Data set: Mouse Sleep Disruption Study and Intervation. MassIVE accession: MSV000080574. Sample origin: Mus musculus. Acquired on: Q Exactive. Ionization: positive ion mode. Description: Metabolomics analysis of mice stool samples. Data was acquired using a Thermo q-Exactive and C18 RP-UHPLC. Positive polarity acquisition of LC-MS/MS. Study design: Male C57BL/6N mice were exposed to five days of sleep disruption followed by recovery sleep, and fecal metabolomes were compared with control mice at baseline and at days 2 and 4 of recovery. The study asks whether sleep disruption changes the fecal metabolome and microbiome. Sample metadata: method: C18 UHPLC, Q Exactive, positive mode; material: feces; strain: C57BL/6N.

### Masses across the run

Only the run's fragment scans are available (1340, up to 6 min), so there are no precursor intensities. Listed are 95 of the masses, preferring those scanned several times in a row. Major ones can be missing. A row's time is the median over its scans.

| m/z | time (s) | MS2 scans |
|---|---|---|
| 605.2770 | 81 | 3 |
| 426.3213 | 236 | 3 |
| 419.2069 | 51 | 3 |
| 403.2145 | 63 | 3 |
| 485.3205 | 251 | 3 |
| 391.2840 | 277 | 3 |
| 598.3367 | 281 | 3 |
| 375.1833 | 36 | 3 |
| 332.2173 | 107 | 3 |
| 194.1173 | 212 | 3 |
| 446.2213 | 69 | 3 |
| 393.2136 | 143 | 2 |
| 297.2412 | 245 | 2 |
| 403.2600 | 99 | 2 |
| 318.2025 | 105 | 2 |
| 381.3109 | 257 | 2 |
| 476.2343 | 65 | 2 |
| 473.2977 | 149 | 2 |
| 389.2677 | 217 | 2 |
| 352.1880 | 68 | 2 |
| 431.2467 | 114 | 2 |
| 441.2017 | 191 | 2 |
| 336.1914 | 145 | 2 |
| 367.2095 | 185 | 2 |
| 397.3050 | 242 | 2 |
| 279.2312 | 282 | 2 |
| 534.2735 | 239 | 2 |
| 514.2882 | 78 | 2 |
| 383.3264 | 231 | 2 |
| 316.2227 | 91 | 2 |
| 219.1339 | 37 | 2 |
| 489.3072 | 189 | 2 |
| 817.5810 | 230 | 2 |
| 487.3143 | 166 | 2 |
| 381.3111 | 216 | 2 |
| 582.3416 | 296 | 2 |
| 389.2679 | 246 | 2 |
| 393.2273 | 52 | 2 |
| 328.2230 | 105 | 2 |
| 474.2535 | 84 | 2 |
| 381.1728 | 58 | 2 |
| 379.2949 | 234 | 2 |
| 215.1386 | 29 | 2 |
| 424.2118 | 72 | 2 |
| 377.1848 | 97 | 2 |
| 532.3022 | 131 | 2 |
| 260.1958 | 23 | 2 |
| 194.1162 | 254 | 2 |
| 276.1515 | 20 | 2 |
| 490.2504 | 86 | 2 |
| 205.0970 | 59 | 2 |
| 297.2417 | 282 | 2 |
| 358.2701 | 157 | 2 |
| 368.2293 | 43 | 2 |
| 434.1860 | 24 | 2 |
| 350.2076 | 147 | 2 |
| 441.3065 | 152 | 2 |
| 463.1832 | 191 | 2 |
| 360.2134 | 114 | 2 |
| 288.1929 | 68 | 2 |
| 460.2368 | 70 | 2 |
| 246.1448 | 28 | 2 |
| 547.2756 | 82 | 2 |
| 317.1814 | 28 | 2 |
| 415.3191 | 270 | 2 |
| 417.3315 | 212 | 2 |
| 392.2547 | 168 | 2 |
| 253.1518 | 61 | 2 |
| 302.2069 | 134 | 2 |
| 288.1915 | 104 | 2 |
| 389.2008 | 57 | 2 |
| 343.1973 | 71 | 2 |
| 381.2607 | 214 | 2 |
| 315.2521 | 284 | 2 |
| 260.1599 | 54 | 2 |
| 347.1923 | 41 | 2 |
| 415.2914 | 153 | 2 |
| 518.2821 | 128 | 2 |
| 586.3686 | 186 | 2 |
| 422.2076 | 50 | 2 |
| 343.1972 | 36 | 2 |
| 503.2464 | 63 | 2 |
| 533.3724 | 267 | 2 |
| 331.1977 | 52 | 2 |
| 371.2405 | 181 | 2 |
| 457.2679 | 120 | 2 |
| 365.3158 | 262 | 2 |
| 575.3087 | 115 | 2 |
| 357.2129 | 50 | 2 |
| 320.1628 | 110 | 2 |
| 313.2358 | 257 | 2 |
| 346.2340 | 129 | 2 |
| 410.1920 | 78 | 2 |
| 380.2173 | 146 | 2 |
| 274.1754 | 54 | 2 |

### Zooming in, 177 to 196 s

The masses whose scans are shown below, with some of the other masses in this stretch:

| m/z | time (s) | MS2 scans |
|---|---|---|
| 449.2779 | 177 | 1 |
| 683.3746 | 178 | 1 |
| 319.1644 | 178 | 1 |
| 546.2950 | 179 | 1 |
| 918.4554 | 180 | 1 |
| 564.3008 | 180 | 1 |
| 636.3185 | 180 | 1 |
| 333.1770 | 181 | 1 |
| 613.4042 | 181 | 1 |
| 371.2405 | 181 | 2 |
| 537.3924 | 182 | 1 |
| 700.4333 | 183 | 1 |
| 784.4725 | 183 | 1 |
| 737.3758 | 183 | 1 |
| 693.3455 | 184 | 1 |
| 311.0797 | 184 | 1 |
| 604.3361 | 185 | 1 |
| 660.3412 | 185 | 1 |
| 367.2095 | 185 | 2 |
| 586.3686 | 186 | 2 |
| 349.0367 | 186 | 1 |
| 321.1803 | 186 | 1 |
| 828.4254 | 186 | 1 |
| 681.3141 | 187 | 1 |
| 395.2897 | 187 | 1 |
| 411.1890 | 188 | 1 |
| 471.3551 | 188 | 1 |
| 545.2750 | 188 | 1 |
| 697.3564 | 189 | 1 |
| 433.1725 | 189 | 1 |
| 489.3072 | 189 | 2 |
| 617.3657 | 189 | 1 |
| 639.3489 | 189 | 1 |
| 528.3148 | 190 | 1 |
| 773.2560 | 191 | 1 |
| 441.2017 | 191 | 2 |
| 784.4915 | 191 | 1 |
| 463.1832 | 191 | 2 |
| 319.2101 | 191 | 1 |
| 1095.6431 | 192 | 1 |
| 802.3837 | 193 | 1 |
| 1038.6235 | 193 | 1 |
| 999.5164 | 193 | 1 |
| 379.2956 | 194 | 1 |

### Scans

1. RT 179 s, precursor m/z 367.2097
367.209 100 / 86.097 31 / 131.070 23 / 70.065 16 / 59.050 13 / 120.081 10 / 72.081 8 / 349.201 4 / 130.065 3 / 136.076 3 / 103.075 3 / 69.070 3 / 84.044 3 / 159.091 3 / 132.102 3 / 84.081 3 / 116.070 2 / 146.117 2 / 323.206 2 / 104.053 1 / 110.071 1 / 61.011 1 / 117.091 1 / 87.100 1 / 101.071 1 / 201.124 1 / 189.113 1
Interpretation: Low-mass fragments fit 159.091 C10H11N2+, 130.065 C9H8N+, 116.070 C5H10NO2+, 86.097 C5H12N+, 84.081 C5H10N+, 84.044 C4H6NO+, 72.081 C4H10N+, 70.065 C4H8N+, 69.070 C5H9+, 59.050 C3H7O+.

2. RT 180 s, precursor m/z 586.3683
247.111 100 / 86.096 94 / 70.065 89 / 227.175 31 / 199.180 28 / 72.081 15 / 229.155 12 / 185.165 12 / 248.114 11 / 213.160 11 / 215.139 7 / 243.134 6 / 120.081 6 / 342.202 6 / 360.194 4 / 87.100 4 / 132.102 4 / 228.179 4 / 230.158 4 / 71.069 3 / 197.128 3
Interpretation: Low-mass fragments fit 86.096 C5H12N+, 72.081 C4H10N+, 70.065 C4H8N+. Ranked ion formulas (unconfirmed): C29H52N3O9+ 0.23.

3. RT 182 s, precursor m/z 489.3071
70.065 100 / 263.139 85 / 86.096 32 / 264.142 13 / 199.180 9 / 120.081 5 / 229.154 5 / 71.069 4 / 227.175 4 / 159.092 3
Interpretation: Composition C26H41N4O5+; not identified further. Confidence 0.97.
Peaks:
  263.139 C14H19N2O3+
  229.154 C11H21N2O3+
  199.180 C11H23N2O+
  86.096 C5H12N+
  70.065 C4H8N+

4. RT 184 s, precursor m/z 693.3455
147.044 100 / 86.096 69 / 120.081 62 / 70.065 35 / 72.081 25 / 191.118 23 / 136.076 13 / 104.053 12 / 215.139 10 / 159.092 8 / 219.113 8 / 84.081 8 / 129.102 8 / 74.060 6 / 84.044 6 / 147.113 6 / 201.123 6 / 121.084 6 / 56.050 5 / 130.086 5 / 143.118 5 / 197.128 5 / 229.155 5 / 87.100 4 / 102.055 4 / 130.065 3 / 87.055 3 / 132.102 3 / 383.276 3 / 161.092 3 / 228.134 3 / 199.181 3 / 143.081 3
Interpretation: Low-mass fragments fit 159.092 C10H11N2+, 147.113 C6H15N2O2+, 143.118 C7H15N2O+, 130.086 C6H12NO2+, 86.096 C5H12N+, 84.081 C5H10N+, 84.044 C4H6NO+, 74.060 C3H8NO+, 72.081 C4H10N+, 70.065 C4H8N+, 56.050 C3H6N+.

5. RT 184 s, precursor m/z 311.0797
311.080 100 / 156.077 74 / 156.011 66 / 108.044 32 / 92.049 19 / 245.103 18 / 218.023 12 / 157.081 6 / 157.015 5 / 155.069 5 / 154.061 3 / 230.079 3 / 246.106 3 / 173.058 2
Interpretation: Putatively Sulfadimethoxine (C12H14N4O4S, [M+H]+): COc1cc(NS(=O)(=O)c2ccc(N)cc2)nc(OC)n1 Could also be Sulfadoxine (COc1ncnc(NS(=O)(=O)c2ccc(N)cc2)c1OC).
Peaks:
  311.080 precursor
  245.103 C12H13N4O2+ loss of H2O2S
  218.023 C6H8N3O4S+ loss of C6H7N
  156.077 C6H10N3O2+ loss of C6H5NO2S
  156.011 C6H6NO2S+ loss of C6H9N3O2
  154.061 C6H8N3O2+ loss of C6H7NO2S
  108.044 C6H6NO+
  92.049 C6H6N+

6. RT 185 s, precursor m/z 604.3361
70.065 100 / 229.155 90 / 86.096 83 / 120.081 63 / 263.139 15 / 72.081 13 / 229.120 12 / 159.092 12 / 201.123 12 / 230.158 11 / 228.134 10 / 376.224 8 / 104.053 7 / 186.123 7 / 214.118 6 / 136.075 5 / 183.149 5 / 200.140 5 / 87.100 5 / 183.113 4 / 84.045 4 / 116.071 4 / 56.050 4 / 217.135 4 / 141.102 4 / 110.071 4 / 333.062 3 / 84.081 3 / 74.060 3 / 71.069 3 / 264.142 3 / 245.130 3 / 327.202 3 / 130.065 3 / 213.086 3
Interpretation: Ion C30H46N5O8+, likely [M+H]+ of C30H45N5O8; structure open. This scan alone may not settle the call. Confidence 0.79.
Peaks:
  263.139 C14H19N2O3+
  229.155 C11H21N2O3+
  229.120 C13H15N3O+•
  228.134 C10H18N3O3+
  214.118 C9H16N3O3+
  201.123 C9H17N2O3+
  200.140 C9H18N3O2+
  186.123 C8H16N3O2+
  183.149 C10H19N2O+
  183.113 C9H15N2O2+
  159.092 C10H11N2+
  116.071 C5H10NO2+
  86.096 C5H12N+
  84.045 C4H6NO+
  72.081 C4H10N+
  70.065 C4H8N+
  56.050 C3H6N+

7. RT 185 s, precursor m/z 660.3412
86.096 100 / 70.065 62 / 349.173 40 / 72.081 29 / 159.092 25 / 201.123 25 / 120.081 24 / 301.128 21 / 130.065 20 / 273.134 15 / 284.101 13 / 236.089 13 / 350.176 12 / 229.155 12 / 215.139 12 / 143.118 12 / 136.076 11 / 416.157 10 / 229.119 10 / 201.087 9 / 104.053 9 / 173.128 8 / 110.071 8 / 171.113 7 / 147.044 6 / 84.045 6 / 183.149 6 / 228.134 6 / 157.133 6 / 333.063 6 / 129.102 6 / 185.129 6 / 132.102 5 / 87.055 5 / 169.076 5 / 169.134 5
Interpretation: Low-mass fragments fit 169.134 C9H17N2O+, 159.092 C10H11N2+, 132.102 C6H14NO2+, 130.065 C9H8N+, 87.055 C3H7N2O+, 86.096 C5H12N+, 84.045 C4H6NO+, 72.081 C4H10N+, 70.065 C4H8N+.

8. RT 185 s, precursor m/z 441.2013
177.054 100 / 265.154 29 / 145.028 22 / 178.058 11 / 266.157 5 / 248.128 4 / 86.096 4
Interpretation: Putatively Diferuloyl putrescine (C24H28N2O6, [M+H]+): COc1cc(C=CC(=O)NCCCCNC(=O)C=Cc2ccc(O)c(OC)c2)ccc1O.
Peaks:
  265.154 C14H21N2O3+ (piece *NCCCCNC(=O)C=Cc1ccc(O)c(OC)c1)
  248.128 C14H18NO3+ (piece *CCCCNC(=O)C=Cc1ccc(O)c(OC)c1)
  177.054 C10H9O3+ feruloyl acylium
  145.028 C9H5O2+

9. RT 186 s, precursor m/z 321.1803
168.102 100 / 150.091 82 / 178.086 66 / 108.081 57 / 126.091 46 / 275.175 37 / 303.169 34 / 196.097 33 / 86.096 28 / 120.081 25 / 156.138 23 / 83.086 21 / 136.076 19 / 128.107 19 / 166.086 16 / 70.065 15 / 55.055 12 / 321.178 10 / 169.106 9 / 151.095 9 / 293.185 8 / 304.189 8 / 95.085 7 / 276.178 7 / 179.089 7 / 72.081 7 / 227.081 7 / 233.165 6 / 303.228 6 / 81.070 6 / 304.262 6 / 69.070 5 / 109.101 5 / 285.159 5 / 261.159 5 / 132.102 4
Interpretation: Ion C17H25N2O4+, likely [M+H]+ of C17H24N2O4; structure open. Confidence 0.89.
Peaks:
  321.178 precursor
  303.169 C17H23N2O3+ loss of H2O
  293.185 C16H25N2O3+ loss of CO
  285.159 C17H21N2O2+ loss of 2 H2O
  275.175 C16H23N2O2+ loss of CH2O2
  261.159 C15H21N2O2+ loss of C2H4O2
  233.165 C14H21N2O+ loss of C3H4O3
  196.097 C10H14NO3+ loss of C7H11NO
  178.086 C10H12NO2+ loss of C7H13NO2
  168.102 C9H14NO2+ loss of C8H11NO2
  166.086 C9H12NO2+ loss of C8H13NO2
  156.138 C9H18NO+ loss of C8H7NO3
  150.091 C9H12NO+ loss of C8H13NO3
  132.102 C6H14NO2+ loss of C11H11NO2
  128.107 C7H14NO+ loss of C10H11NO3
  126.091 C7H12NO+ loss of C10H13NO3
  109.101 C8H13+
  108.081 C7H10N+
  95.085 C7H11+
  86.096 C5H12N+
  83.086 C6H11+
  81.070 C6H9+
  72.081 C4H10N+
  70.065 C4H8N+
  69.070 C5H9+
  55.055 C4H7+

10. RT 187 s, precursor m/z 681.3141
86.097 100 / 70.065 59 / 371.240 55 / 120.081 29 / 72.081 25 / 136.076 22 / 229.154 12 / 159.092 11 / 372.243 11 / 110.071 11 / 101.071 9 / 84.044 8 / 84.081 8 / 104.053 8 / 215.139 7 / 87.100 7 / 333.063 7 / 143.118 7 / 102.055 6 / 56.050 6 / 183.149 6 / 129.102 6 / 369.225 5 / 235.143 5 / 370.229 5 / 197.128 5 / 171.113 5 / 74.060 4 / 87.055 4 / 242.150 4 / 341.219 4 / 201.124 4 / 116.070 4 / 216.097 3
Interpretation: Low-mass fragments fit 159.092 C10H11N2+, 110.071 C5H8N3+, 102.055 C4H8NO2+, 101.071 C4H9N2O+, 86.097 C5H12N+, 84.081 C5H10N+, 84.044 C4H6NO+, 72.081 C4H10N+, 70.065 C4H8N+, 56.050 C3H6N+.

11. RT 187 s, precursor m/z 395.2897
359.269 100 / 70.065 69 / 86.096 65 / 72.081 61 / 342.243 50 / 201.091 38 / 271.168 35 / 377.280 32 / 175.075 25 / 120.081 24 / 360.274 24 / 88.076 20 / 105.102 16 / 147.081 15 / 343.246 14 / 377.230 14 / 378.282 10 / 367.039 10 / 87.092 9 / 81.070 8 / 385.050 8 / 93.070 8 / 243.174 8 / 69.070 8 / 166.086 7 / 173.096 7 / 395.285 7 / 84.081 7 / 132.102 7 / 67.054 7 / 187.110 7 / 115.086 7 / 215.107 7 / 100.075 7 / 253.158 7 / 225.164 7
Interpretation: Ion C22H39N2O4+, likely [M+H]+ of C22H38N2O4; structure open. Confidence 0.87.
Peaks:
  377.280 C22H37N2O3+ loss of H2O
  359.269 C22H35N2O2+ loss of 2 H2O
  342.243 C22H32NO2+ loss of 2 H2O + NH3
  215.107 C14H15O2+
  201.091 C13H13O2+
  175.075 C11H11O2+
  173.096 C12H13O+
  166.086 C9H12NO2+
  147.081 C10H11O+
  132.102 C6H14NO2+
  115.086 C5H11N2O+
  105.102 C4H13N2O+
  100.075 C5H10NO+
  93.070 C7H9+
  88.076 C4H10NO+
  87.092 C4H11N2+
  86.096 C5H12N+
  84.081 C5H10N+
  81.070 C6H9+
  72.081 C4H10N+
  70.065 C4H8N+
  69.070 C5H9+
  67.054 C5H7+

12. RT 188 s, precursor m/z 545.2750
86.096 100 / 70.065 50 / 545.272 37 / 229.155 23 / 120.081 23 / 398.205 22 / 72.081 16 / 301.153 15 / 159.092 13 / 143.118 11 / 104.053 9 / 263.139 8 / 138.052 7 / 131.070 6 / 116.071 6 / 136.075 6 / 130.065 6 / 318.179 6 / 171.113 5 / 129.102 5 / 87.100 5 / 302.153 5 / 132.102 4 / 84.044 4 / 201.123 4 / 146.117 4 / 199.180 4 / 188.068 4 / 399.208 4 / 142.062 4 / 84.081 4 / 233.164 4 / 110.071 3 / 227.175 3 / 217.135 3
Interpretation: Best ion formula, uncertain: C29H38N4NaO5+. This ion alone may not settle the call. Confidence 0.73.
Peaks:
  545.272 precursor
  318.179 C15H25N3NaO3+
  301.153 C15H22N2NaO3+
  263.139 C14H19N2O3+
  229.155 C11H21N2O3+
  201.123 C9H17N2O3+
  199.180 C11H23N2O+
  188.068 C9H11NNaO2+
  171.113 C8H15N2O2+
  159.092 C10H11N2+
  146.117 C7H16NO2+
  143.118 C7H15N2O+
  138.052 C5H9NNaO2+
  132.102 C6H14NO2+
  131.070 C6H11O3+
  130.065 C9H8N+
  116.071 C5H10NO2+
  86.096 C5H12N+
  84.044 C4H6NO+
  72.081 C4H10N+
  70.065 C4H8N+

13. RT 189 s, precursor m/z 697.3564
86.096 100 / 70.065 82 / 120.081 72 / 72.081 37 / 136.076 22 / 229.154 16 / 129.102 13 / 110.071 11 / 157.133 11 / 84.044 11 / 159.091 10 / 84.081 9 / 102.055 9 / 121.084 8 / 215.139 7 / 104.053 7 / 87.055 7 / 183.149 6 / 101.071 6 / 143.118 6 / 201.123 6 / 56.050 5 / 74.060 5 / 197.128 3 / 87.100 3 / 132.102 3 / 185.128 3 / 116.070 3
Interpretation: Low-mass fragments fit 159.091 C10H11N2+, 110.071 C5H8N3+, 102.055 C4H8NO2+, 101.071 C4H9N2O+, 87.055 C3H7N2O+, 86.096 C5H12N+, 84.081 C5H10N+, 84.044 C4H6NO+, 74.060 C3H8NO+, 72.081 C4H10N+, 70.065 C4H8N+, 56.050 C3H6N+.

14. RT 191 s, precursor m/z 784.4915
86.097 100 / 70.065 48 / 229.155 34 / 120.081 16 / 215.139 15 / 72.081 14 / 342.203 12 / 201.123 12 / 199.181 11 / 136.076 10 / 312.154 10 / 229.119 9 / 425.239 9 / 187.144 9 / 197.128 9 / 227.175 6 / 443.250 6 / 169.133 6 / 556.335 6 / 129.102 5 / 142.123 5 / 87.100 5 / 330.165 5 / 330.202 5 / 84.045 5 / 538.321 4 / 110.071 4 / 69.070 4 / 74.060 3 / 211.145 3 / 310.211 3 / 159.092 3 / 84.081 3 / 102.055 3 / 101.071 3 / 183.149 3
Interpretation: Low-mass fragments fit 142.123 C8H16NO+, 86.097 C5H12N+, 72.081 C4H10N+, 70.065 C4H8N+.

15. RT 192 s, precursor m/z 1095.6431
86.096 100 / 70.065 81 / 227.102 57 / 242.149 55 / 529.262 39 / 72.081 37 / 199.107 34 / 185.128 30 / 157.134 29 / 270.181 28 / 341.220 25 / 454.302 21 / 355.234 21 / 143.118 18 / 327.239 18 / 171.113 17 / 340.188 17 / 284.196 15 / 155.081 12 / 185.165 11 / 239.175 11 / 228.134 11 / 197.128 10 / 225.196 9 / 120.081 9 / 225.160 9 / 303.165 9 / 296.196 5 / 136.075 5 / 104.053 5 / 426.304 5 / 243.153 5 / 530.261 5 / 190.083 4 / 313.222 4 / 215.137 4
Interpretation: Best ion formula, uncertain: C50H87N12O15+. Confidence 0.74.
Peaks:
  341.220 C17H25N8+
  327.239 C16H31N4O3+
  303.165 C12H23N4O5+
  284.196 C14H26N3O3+
  270.181 C13H24N3O3+
  242.149 C11H20N3O3+
  239.175 C13H23N2O2+
  228.134 C10H18N3O3+
  227.102 C10H15N2O4+
  225.196 C13H25N2O+
  225.160 C12H21N2O2+
  199.107 C9H15N2O3+
  197.128 C10H17N2O2+
  185.165 C10H21N2O+
  185.128 C9H17N2O2+
  171.113 C8H15N2O2+
  157.134 C8H17N2O+
  155.081 C7H11N2O2+
  143.118 C7H15N2O+
  86.096 C5H12N+
  72.081 C4H10N+
  70.065 C4H8N+

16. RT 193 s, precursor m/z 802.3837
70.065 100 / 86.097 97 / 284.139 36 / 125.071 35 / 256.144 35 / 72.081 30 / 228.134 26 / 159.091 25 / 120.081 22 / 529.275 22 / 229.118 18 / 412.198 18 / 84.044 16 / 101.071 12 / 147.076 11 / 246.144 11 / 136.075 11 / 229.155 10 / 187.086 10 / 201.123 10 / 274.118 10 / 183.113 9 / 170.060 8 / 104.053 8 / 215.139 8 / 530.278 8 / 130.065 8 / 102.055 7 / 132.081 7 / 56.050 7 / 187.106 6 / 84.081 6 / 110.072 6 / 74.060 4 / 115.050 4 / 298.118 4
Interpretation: Ion C40H52N9O9+, likely [M+H]+ of C40H51N9O9; structure open. Confidence 0.89.
Candidates for C40H51N9O9 [M+H]+, with the chance of each:
  CC(C)C(NC(=O)C(CCC(N)=O)NC(=O)C(Cc1c[nH]c2ccccc12)NC(=O)C1CCCN1C(=O)C(Cc1c[nH]c2ccccc12)NC(=O)C(N)CO)C(=O)O (in silico) (12%)
  other (88%)
Peaks:
  284.139 C16H18N3O2+
  274.118 C14H16N3O3+
  256.144 C15H18N3O+
  246.144 C10H20N3O4+
  229.155 C11H21N2O3+
  229.118 C10H17N2O4+
  228.134 C10H18N3O3+
  215.139 C10H19N2O3+
  201.123 C9H17N2O3+
  187.086 C11H11N2O+
  183.113 C9H15N2O2+
  170.060 C11H8NO+
  159.091 C10H11N2+
  147.076 C5H11N2O3+
  132.081 C9H10N+
  130.065 C9H8N+
  125.071 C6H9N2O+
  115.050 C4H7N2O2+
  110.072 C5H8N3+
  102.055 C4H8NO2+
  101.071 C4H9N2O+
  86.097 C5H12N+
  84.081 C5H10N+
  84.044 C4H6NO+
  74.060 C3H8NO+
  72.081 C4H10N+
  70.065 C4H8N+
  56.050 C3H6N+

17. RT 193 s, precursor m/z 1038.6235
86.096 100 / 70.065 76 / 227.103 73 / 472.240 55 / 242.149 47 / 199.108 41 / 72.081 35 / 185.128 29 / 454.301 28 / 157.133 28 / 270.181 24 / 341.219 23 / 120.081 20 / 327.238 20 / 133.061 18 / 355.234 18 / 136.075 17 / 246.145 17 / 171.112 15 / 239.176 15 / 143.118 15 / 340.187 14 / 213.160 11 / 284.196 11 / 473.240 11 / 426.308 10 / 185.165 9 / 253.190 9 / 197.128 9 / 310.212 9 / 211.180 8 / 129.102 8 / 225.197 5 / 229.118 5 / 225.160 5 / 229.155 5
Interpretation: Low-mass fragments fit 86.096 C5H12N+, 72.081 C4H10N+, 70.065 C4H8N+.

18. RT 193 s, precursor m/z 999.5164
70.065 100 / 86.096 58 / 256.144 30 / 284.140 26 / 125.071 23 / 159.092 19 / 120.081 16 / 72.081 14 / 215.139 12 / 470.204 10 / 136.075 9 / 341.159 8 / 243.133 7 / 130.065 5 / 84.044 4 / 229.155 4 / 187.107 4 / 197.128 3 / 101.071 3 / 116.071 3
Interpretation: Low-mass fragments fit 159.092 C10H11N2+, 86.096 C5H12N+, 72.081 C4H10N+, 70.065 C4H8N+.

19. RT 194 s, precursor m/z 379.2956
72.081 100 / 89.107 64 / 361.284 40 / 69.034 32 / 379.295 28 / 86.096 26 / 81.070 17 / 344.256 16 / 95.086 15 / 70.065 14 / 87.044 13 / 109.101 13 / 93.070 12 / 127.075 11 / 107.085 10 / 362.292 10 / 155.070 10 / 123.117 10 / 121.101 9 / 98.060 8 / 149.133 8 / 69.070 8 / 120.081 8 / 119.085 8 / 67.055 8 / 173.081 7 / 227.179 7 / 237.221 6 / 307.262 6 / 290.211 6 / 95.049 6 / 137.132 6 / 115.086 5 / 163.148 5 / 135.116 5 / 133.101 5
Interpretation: Best ion formula, uncertain: C22H39N2O3+. Confidence 0.84.
Peaks:
  379.295 precursor
  362.292 C22H38N2O2+•
  361.284 C22H37N2O2+ loss of H2O
  307.262 C20H35O2+ loss of C2H4N2O
  290.211 C18H28NO2+ loss of C4H11NO
  237.221 C16H29O+ loss of C6H10N2O2
  163.148 C12H19+
  155.070 C8H11O3+
  149.133 C11H17+
  137.132 C10H17+
  135.116 C10H15+
  133.101 C10H13+
  127.075 C7H11O2+
  123.117 C9H15+
  121.101 C9H13+
  119.085 C9H11+
  115.086 C5H11N2O+
  109.101 C8H13+
  107.085 C8H11+
  98.060 C5H8NO+
  95.086 C7H11+
  95.049 C6H7O+
  93.070 C7H9+
  89.107 C4H13N2+
  87.044 C4H7O2+
  86.096 C5H12N+
  81.070 C6H9+
  72.081 C4H10N+
  70.065 C4H8N+
  69.070 C5H9+
  69.034 C4H5O+
  67.055 C5H7+

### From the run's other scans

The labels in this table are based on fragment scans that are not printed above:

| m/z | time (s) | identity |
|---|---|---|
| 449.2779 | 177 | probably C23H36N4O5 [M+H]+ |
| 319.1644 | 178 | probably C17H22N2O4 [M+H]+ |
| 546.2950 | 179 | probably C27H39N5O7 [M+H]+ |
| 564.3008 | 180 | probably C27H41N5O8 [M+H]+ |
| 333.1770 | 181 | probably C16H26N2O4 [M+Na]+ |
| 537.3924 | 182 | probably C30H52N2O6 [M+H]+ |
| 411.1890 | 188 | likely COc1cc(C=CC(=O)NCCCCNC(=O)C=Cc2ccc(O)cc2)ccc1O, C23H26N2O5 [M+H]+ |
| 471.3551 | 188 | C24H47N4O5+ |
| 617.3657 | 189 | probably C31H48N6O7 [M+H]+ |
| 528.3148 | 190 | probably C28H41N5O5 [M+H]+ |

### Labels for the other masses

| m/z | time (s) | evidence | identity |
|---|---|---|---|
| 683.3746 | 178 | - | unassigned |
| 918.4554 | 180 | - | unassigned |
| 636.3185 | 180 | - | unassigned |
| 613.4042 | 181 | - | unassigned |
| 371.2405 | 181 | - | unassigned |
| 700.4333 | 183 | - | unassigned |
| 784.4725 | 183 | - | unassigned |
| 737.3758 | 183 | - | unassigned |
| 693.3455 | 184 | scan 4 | unassigned |
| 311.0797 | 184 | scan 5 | putatively Sulfadimethoxine or an isomer, C12H14N4O4S [M+H]+, often an added standard |
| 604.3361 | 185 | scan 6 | probably C30H45N5O8 [M+H]+ |
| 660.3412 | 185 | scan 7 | unassigned |
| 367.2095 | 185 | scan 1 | unassigned |
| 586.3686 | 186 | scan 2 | unassigned |
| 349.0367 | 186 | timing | probably [M+K]+ of the molecule that gives 311.0797 (putatively Sulfadimethoxine or an isomer), often an added standard |
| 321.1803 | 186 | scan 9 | probably C17H24N2O4 [M+H]+ |
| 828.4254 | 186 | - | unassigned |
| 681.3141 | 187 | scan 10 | unassigned |
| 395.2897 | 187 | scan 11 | probably C22H38N2O4 [M+H]+ |
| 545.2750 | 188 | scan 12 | tentatively C29H38N4NaO5+ |
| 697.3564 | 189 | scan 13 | unassigned |
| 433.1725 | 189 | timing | probably [M+Na]+ of the molecule that gives 411.1890 (C23H26N2O5) |
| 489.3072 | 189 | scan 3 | C26H41N4O5+ |
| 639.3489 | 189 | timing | probably [M+Na]+ of the molecule that gives 617.3657 (C31H48N6O7) |
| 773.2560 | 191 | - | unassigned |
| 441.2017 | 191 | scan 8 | putatively Diferuloyl putrescine, C24H28N2O6 [M+H]+ |
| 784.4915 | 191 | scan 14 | unassigned |
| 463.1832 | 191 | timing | probably [M+Na]+ of the molecule that gives 441.2017 (putatively Diferuloyl putrescine) |
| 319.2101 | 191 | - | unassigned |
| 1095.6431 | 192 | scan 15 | tentatively C50H87N12O15+ |
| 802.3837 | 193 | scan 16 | probably C40H51N9O9 [M+H]+ |
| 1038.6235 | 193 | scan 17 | unassigned |
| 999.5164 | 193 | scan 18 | unassigned |
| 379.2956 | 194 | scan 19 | tentatively C22H39N2O3+ |

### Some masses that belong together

- At 184 s, 2 masses probably come from one molecule, putatively Sulfadimethoxine or an isomer (C12H14N4O4S), often an added standard: 311.0797 [M+H]+ and 349.0367 [M+K]+.
- At 188 s, 2 masses probably come from one molecule, likely COc1cc(C=CC(=O)NCCCCNC(=O)C=Cc2ccc(O)cc2)ccc1O (C23H26N2O5): 411.1890 [M+H]+ and 433.1725 [M+Na]+.
- At 189 s, 2 masses probably come from one molecule, C31H48N6O7: 617.3657 [M+H]+ and 639.3489 [M+Na]+.
- At 191 s, 2 masses probably come from one molecule, putatively Diferuloyl putrescine (C24H28N2O6): 441.2017 [M+H]+ and 463.1832 [M+Na]+.